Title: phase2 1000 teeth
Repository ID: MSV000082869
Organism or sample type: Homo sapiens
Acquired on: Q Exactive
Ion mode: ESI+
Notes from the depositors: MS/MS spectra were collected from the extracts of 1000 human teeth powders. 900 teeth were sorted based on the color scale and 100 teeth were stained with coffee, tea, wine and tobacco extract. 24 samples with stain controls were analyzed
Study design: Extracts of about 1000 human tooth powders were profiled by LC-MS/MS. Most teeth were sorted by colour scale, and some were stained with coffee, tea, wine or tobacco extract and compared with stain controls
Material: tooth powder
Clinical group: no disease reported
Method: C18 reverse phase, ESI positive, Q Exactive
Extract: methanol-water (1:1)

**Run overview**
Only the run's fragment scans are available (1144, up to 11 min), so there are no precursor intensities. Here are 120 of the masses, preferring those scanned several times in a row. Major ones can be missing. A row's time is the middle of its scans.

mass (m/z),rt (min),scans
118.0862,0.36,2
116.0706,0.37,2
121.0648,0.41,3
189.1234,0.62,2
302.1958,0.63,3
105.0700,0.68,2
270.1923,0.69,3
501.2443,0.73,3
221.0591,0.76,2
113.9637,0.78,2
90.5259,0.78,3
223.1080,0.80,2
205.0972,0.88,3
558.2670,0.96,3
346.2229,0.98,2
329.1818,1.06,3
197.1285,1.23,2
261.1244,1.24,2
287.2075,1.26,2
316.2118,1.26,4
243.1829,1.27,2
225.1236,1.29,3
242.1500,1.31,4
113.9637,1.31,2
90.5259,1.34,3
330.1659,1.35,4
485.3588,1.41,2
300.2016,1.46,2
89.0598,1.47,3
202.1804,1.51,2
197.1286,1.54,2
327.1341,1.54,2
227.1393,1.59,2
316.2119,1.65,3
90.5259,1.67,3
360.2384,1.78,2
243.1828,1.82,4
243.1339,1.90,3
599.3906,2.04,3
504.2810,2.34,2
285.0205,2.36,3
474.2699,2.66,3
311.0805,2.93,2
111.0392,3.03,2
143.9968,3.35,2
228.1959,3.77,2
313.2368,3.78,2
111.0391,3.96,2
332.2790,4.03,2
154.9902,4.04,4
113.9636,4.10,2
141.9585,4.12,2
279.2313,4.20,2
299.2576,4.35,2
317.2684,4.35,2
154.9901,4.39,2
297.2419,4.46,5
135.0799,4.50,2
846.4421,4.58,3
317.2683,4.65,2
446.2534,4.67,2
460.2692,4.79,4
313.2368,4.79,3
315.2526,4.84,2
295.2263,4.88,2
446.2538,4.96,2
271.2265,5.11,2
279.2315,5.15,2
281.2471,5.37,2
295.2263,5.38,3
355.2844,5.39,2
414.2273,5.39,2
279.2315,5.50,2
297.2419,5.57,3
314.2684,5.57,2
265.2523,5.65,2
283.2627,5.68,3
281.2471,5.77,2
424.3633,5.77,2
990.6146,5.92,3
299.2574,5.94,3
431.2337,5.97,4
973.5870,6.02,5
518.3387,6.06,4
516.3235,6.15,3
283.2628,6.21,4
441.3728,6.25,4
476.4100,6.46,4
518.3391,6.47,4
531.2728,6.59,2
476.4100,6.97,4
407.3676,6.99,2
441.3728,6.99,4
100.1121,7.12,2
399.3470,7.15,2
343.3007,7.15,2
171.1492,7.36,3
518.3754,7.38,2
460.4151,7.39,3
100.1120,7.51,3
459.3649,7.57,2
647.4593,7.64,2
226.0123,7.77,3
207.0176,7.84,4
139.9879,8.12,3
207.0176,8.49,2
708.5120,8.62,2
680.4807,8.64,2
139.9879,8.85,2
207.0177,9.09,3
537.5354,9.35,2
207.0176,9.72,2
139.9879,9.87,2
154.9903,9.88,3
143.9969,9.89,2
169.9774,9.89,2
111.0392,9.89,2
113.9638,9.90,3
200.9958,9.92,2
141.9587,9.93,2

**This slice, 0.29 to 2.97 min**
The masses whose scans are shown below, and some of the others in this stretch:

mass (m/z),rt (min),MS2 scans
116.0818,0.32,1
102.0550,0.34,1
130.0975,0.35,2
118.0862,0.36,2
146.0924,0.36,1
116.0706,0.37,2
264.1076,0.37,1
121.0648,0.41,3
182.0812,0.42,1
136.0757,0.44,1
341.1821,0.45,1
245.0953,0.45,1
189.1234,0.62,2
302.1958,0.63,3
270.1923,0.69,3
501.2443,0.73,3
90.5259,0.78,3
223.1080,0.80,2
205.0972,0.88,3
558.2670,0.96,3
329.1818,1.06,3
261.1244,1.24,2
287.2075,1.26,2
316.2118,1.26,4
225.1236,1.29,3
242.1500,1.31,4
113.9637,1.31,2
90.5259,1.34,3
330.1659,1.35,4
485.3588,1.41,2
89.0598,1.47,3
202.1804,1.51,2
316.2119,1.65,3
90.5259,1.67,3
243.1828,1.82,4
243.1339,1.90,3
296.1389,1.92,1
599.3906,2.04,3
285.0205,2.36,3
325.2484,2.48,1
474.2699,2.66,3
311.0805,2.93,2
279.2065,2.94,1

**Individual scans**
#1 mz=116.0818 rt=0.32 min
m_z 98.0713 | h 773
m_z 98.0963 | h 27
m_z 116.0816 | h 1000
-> Ion C4H10N3O+, likely [M+H]+ of C4H9N3O; structure open. Estimated probability 0.96.
Peaks: 98.0713 = C4H8N3+ (loss of H2O); 116.0816 = C4H10N3O+ precursor

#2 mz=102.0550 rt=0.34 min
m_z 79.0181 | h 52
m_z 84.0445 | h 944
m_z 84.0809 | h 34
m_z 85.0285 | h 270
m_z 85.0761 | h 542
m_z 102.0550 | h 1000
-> Ion C4H8NO2+, likely [M+H]+ of C4H7NO2; structure open. Estimated probability 0.92.
Peaks: 84.0445 = C4H6NO+ (loss of H2O); 85.0285 = C4H5O2+ (loss of NH3); 102.0550 = C4H8NO2+ precursor
Candidates, with the chance of each: 4-aminobut-2-enoic acid, NCC=CC(=O)O as [M+H]+: 0.08; .gamma.-Amino-.beta.-hydroxybutyric acid, NCC(O)CC(=O)O as [M+H-H2O]+: 0.06; 2-aminocyclopropane-1-carboxylic acid, NC1CC1C(=O)O as [M+H]+: 0.04; something else: 0.82

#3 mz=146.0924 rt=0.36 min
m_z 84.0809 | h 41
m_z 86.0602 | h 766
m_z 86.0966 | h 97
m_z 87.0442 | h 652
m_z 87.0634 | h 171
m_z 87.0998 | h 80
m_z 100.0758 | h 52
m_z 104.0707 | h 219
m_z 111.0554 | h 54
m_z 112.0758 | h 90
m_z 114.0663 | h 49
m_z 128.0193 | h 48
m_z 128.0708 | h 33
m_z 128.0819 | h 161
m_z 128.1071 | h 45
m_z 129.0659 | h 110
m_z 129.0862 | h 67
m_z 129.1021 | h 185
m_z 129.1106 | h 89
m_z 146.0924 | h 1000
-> Ion C5H12N3O2+, likely [M+H]+ of C5H11N3O2; structure open. Estimated probability 0.99.
Peaks: 86.0602 = C4H8NO+ (loss of CH4N2O); 87.0442 = C4H7O2+ (loss of CH5N3); 104.0707 = C4H10NO2+ (loss of CH2N2); 111.0554 = C5H7N2O+ (loss of H2O + NH3); 114.0663 = C4H8N3O+ (loss of CH4O); 128.0819 = C5H10N3O+ (loss of H2O); 129.0659 = C5H9N2O2+ (loss of NH3); 146.0924 = C5H12N3O2+ precursor
Candidates for C5H11N3O2 [M+H]+, with the chance of each: 4-guanidinobutanoic acid, NC(N)=NCCCC(=O)O: 0.28; 4-(hydrazinylmethylideneamino)butanoic acid, NN=CNCCCC(=O)O: 0.10; something else: 0.62

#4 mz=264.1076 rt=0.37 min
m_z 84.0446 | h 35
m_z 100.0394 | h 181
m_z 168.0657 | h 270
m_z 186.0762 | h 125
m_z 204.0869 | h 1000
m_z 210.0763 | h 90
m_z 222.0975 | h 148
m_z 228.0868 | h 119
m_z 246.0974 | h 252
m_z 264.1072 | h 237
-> Ion formula C10H18NO7+; adduct and structure open. Estimated probability 0.98.
Peaks: 100.0394 = C4H6NO2+ (loss of C6H12O5); 168.0657 = C8H10NO3+; 186.0762 = C8H12NO4+ (loss of C2H6O3); 204.0869 = C8H14NO5+ (loss of C2H4O2); 210.0763 = C10H12NO4+ (loss of 3 H2O); 222.0975 = C8H16NO6+ (loss of C2H2O); 228.0868 = C10H14NO5+ (loss of 2 H2O); 246.0974 = C10H16NO6+ (loss of H2O); 264.1072 = C10H18NO7+ precursor

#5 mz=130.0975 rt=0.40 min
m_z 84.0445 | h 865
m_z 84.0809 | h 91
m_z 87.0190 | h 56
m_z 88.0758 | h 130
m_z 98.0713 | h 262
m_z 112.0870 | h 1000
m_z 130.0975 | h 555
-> Ion formula C5H12N3O+; adduct and structure open. Possibly formed in the source. Estimated probability 1.00.
Peaks: 84.0445 = C4H6NO+ (loss of CH6N2); 88.0758 = C4H10NO+ (loss of CH2N2); 98.0713 = C4H8N3+ (loss of CH4O); 112.0870 = C5H10N3+ (loss of H2O); 130.0975 = C5H12N3O+ precursor

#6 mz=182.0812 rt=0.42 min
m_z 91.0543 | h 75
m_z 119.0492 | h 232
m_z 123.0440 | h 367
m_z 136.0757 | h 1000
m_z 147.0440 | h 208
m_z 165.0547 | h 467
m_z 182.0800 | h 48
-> [M+H]+, C9H11NO3, NC(Cc1ccc(O)cc1)C(=O)O, Tyrosine [level 2].
Peaks: 91.0543 = C7H7+ (loss of C2H5NO3); 119.0492 = C8H7O+ (loss of CH5NO2); 123.0440 = C7H7O2+ (loss of C2H5NO); 136.0757 = C8H10NO+ (loss of CH2O2); 147.0440 = C9H7O2+ (loss of H2O + NH3); 165.0547 = C9H9O3+ (loss of NH3); 182.0800 = C9H12NO3+ precursor

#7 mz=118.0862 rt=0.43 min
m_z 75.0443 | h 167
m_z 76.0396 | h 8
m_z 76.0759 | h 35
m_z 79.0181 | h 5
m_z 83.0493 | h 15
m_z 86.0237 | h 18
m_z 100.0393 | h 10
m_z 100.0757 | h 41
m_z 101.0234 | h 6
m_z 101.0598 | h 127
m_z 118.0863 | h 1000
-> Ion formula C5H12NO2+; adduct and structure open. Estimated probability 1.00.
Peaks: 75.0443 = C3H7O2+ (loss of C2H5N); 76.0396 = C2H6NO2+ (loss of C3H6); 76.0759 = C3H10NO+ (loss of C2H2O); 83.0493 = C5H7O+ (loss of H2O + NH3); 100.0757 = C5H10NO+ (loss of H2O); 101.0598 = C5H9O2+ (loss of NH3); 118.0863 = C5H12NO2+ precursor

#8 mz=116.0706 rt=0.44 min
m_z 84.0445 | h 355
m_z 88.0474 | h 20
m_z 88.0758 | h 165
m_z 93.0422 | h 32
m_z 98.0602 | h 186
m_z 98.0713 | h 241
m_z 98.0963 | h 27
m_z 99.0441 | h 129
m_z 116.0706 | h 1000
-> Ion formula C5H10NO2+; adduct and structure open. Possibly formed in the source. Estimated probability 1.00.
Peaks: 84.0445 = C4H6NO+ (loss of CH4O); 88.0758 = C4H10NO+ (loss of CO); 98.0602 = C5H8NO+ (loss of H2O); 99.0441 = C5H7O2+ (loss of NH3); 116.0706 = C5H10NO2+ precursor

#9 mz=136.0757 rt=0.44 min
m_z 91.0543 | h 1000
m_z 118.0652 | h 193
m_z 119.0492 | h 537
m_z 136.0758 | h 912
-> Ion formula C8H10NO+; adduct and structure open. Possibly formed in the source. Estimated probability 1.00.
Peaks: 91.0543 = C7H7+ (loss of CH3NO); 118.0652 = C8H8N+ (loss of H2O); 119.0492 = C8H7O+ (loss of NH3); 136.0758 = C8H10NO+ precursor

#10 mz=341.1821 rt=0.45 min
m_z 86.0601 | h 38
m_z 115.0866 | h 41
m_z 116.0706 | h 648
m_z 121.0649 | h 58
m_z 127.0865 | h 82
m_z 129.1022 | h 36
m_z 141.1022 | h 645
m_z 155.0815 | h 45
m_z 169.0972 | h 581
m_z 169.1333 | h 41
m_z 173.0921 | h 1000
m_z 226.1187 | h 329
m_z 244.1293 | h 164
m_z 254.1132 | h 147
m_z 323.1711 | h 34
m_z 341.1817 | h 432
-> Ion C15H25N4O5+, likely [M+H]+ of C15H24N4O5; structure open. Estimated probability 1.00.
Peaks: 115.0866 = C5H11N2O+; 116.0706 = C5H10NO2+; 121.0649 = C8H9O+; 127.0865 = C6H11N2O+; 141.1022 = C7H13N2O+; 155.0815 = C7H11N2O2+ (loss of C8H14N2O3); 169.0972 = C8H13N2O2+ (loss of C7H12N2O3); 169.1333 = C9H17N2O+ (loss of C6H8N2O4); 173.0921 = C7H13N2O3+ (loss of C8H12N2O2); 226.1187 = C10H16N3O3+ (loss of C5H9NO2); 244.1293 = C10H18N3O4+ (loss of C5H7NO); 254.1132 = C11H16N3O4+ (loss of C4H9NO); 341.1817 = C15H25N4O5+ precursor
Candidates for C15H24N4O5 [M+H]+, with the chance of each: CC(NC(=O)C1CCCN1)C(=O)NCC(=O)N1CCCC1C(=O)O (in silico): 0.21; something else: 0.79

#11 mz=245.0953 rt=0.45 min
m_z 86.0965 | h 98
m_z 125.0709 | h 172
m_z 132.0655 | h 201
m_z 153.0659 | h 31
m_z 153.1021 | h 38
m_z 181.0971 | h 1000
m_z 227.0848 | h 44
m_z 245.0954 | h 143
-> Ion C10H17N2O3S+, likely [M+H]+ of C10H16N2O3S; structure open. Estimated probability 0.99. Class: Carboxylic acids and derivatives.
Peaks: 86.0965 = C5H12N+ (loss of C5H5NO3S); 125.0709 = C6H9N2O+ (loss of C4H8O2S); 132.0655 = C5H10NO3+ (loss of C5H7NS); 181.0971 = C9H13N2O2+ (loss of CH4OS); 227.0848 = C10H15N2O2S+ (loss of H2O); 245.0954 = C10H17N2O3S+ precursor
Candidates for C10H16N2O3S [M+H]+, with the chance of each: Cyclo(L-Pro-OMet), C[S+]([O-])CCC1NC(=O)C2CCCN2C1=O: 0.50; something else: 0.50

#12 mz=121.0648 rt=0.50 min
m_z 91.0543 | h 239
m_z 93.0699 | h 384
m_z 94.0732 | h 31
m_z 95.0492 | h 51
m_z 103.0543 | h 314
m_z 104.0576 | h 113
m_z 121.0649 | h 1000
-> Ion formula C8H9O+; adduct and structure open. Estimated probability 1.00.
Peaks: 91.0543 = C7H7+ (loss of CH2O); 93.0699 = C7H9+ (loss of CO); 95.0492 = C6H7O+ (loss of C2H2); 103.0543 = C8H7+ (loss of H2O); 121.0649 = C8H9O+ precursor

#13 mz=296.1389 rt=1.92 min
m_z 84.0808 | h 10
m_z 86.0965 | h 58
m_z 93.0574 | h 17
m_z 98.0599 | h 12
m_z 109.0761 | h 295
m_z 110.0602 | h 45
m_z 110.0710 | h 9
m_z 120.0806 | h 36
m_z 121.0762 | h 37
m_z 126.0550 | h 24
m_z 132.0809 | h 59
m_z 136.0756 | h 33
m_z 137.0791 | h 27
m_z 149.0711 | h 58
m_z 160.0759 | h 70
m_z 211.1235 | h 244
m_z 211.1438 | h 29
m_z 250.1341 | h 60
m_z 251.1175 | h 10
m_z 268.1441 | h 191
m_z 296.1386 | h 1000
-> Ion C17H18N3O2+, likely [M+H]+ of C17H17N3O2; structure open. Estimated probability 0.73.
Peaks: 86.0965 = C5H12N+; 109.0761 = C6H9N2+ (loss of C11H9NO2); 110.0602 = C6H8NO+ (loss of C11H10N2O); 120.0806 = C8H10N+ (loss of C9H8N2O2); 121.0762 = C7H9N2+ (loss of C10H9NO2); 126.0550 = C6H8NO2+ (loss of C11H10N2); 132.0809 = C9H10N+ (loss of C8H8N2O2); 136.0756 = C8H10NO+ (loss of C9H8N2O); 149.0711 = C8H9N2O+ (loss of C9H9NO); 160.0759 = C10H10NO+ (loss of C7H8N2O); 211.1235 = C14H15N2+ (loss of C3H3NO2); 250.1341 = C16H16N3+ (loss of CH2O2); 268.1441 = C16H18N3O+ (loss of CO); 296.1386 = C17H18N3O2+ precursor
Candidates for C17H17N3O2 [M+H]+, with the chance of each: O=C1NCC(=O)N(Cc2ccccn2)C1Cc1ccccc1 (in silico): 0.11; something else: 0.89

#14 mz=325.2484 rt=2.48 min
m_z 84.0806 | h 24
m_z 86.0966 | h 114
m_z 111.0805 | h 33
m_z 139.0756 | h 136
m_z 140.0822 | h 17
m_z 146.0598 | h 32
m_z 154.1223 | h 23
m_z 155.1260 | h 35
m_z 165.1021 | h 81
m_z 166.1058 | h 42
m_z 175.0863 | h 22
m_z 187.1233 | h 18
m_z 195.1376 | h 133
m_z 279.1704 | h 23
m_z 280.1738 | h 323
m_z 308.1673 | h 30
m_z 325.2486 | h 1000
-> Small ions: 111.0805 C7H11O+, 86.0966 C5H12N+, 84.0806 C5H10N+. Often a marker: 86.0966 (leucine or isoleucine immonium); isomers are possible.

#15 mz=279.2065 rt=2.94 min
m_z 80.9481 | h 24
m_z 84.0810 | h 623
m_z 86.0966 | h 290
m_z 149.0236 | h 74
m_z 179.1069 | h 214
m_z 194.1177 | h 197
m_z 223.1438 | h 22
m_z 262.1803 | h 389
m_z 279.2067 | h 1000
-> Ion formula C16H27N2O2+; adduct and structure open. Estimated probability 0.93.
Peaks: 84.0810 = C5H10N+ (loss of C11H17NO2); 86.0966 = C5H12N+ (loss of C11H15NO2); 179.1069 = C11H15O2+ (loss of C5H12N2); 194.1177 = C11H16NO2+ (loss of C5H11N); 262.1803 = C16H24NO2+ (loss of NH3); 279.2067 = C16H27N2O2+ precursor

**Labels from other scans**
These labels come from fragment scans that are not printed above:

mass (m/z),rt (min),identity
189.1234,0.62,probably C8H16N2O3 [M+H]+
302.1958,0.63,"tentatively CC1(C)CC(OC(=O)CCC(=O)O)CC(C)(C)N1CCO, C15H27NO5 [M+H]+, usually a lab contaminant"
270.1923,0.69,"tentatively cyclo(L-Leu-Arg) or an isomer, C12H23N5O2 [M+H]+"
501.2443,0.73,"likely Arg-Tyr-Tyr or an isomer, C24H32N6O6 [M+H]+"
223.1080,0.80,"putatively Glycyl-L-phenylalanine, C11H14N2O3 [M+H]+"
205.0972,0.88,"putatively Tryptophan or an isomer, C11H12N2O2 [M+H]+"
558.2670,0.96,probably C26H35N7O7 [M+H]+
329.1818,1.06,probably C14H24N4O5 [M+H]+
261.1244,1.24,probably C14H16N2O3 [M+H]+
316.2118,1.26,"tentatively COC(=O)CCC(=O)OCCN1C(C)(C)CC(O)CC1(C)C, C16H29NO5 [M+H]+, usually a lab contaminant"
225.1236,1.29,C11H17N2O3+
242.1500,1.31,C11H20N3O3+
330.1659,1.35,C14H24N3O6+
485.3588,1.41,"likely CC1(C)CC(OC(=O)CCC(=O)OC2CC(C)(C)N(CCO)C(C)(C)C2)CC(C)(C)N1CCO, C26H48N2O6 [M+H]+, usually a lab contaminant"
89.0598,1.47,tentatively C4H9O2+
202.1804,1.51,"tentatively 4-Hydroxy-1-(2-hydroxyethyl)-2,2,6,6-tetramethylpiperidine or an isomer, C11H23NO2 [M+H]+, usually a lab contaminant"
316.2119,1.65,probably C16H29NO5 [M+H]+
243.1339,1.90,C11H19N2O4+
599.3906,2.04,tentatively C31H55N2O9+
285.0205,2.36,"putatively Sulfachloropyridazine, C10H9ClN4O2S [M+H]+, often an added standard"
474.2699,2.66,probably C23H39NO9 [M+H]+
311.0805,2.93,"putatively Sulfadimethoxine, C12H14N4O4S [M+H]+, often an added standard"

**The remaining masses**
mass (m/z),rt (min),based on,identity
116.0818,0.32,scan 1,probably C4H9N3O [M+H]+
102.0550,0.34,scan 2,probably C4H7NO2 [M+H]+
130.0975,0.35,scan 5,C5H12N3O+
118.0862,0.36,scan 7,C5H12NO2+
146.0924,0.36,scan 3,probably C5H11N3O2 [M+H]+
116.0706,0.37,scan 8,C5H10NO2+
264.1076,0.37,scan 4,C10H18NO7+
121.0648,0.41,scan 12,C8H9O+
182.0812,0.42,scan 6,"putatively Tyrosine, C9H11NO3 [M+H]+"
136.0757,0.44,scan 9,C8H10NO+
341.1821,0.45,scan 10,probably C15H24N4O5 [M+H]+
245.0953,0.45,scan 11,probably C10H16N2O3S [M+H]+
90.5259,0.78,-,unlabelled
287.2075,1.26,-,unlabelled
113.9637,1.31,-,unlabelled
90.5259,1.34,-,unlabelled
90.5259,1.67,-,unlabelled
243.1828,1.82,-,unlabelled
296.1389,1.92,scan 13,probably C17H17N3O2 [M+H]+
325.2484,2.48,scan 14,unlabelled
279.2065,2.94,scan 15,C16H27N2O2+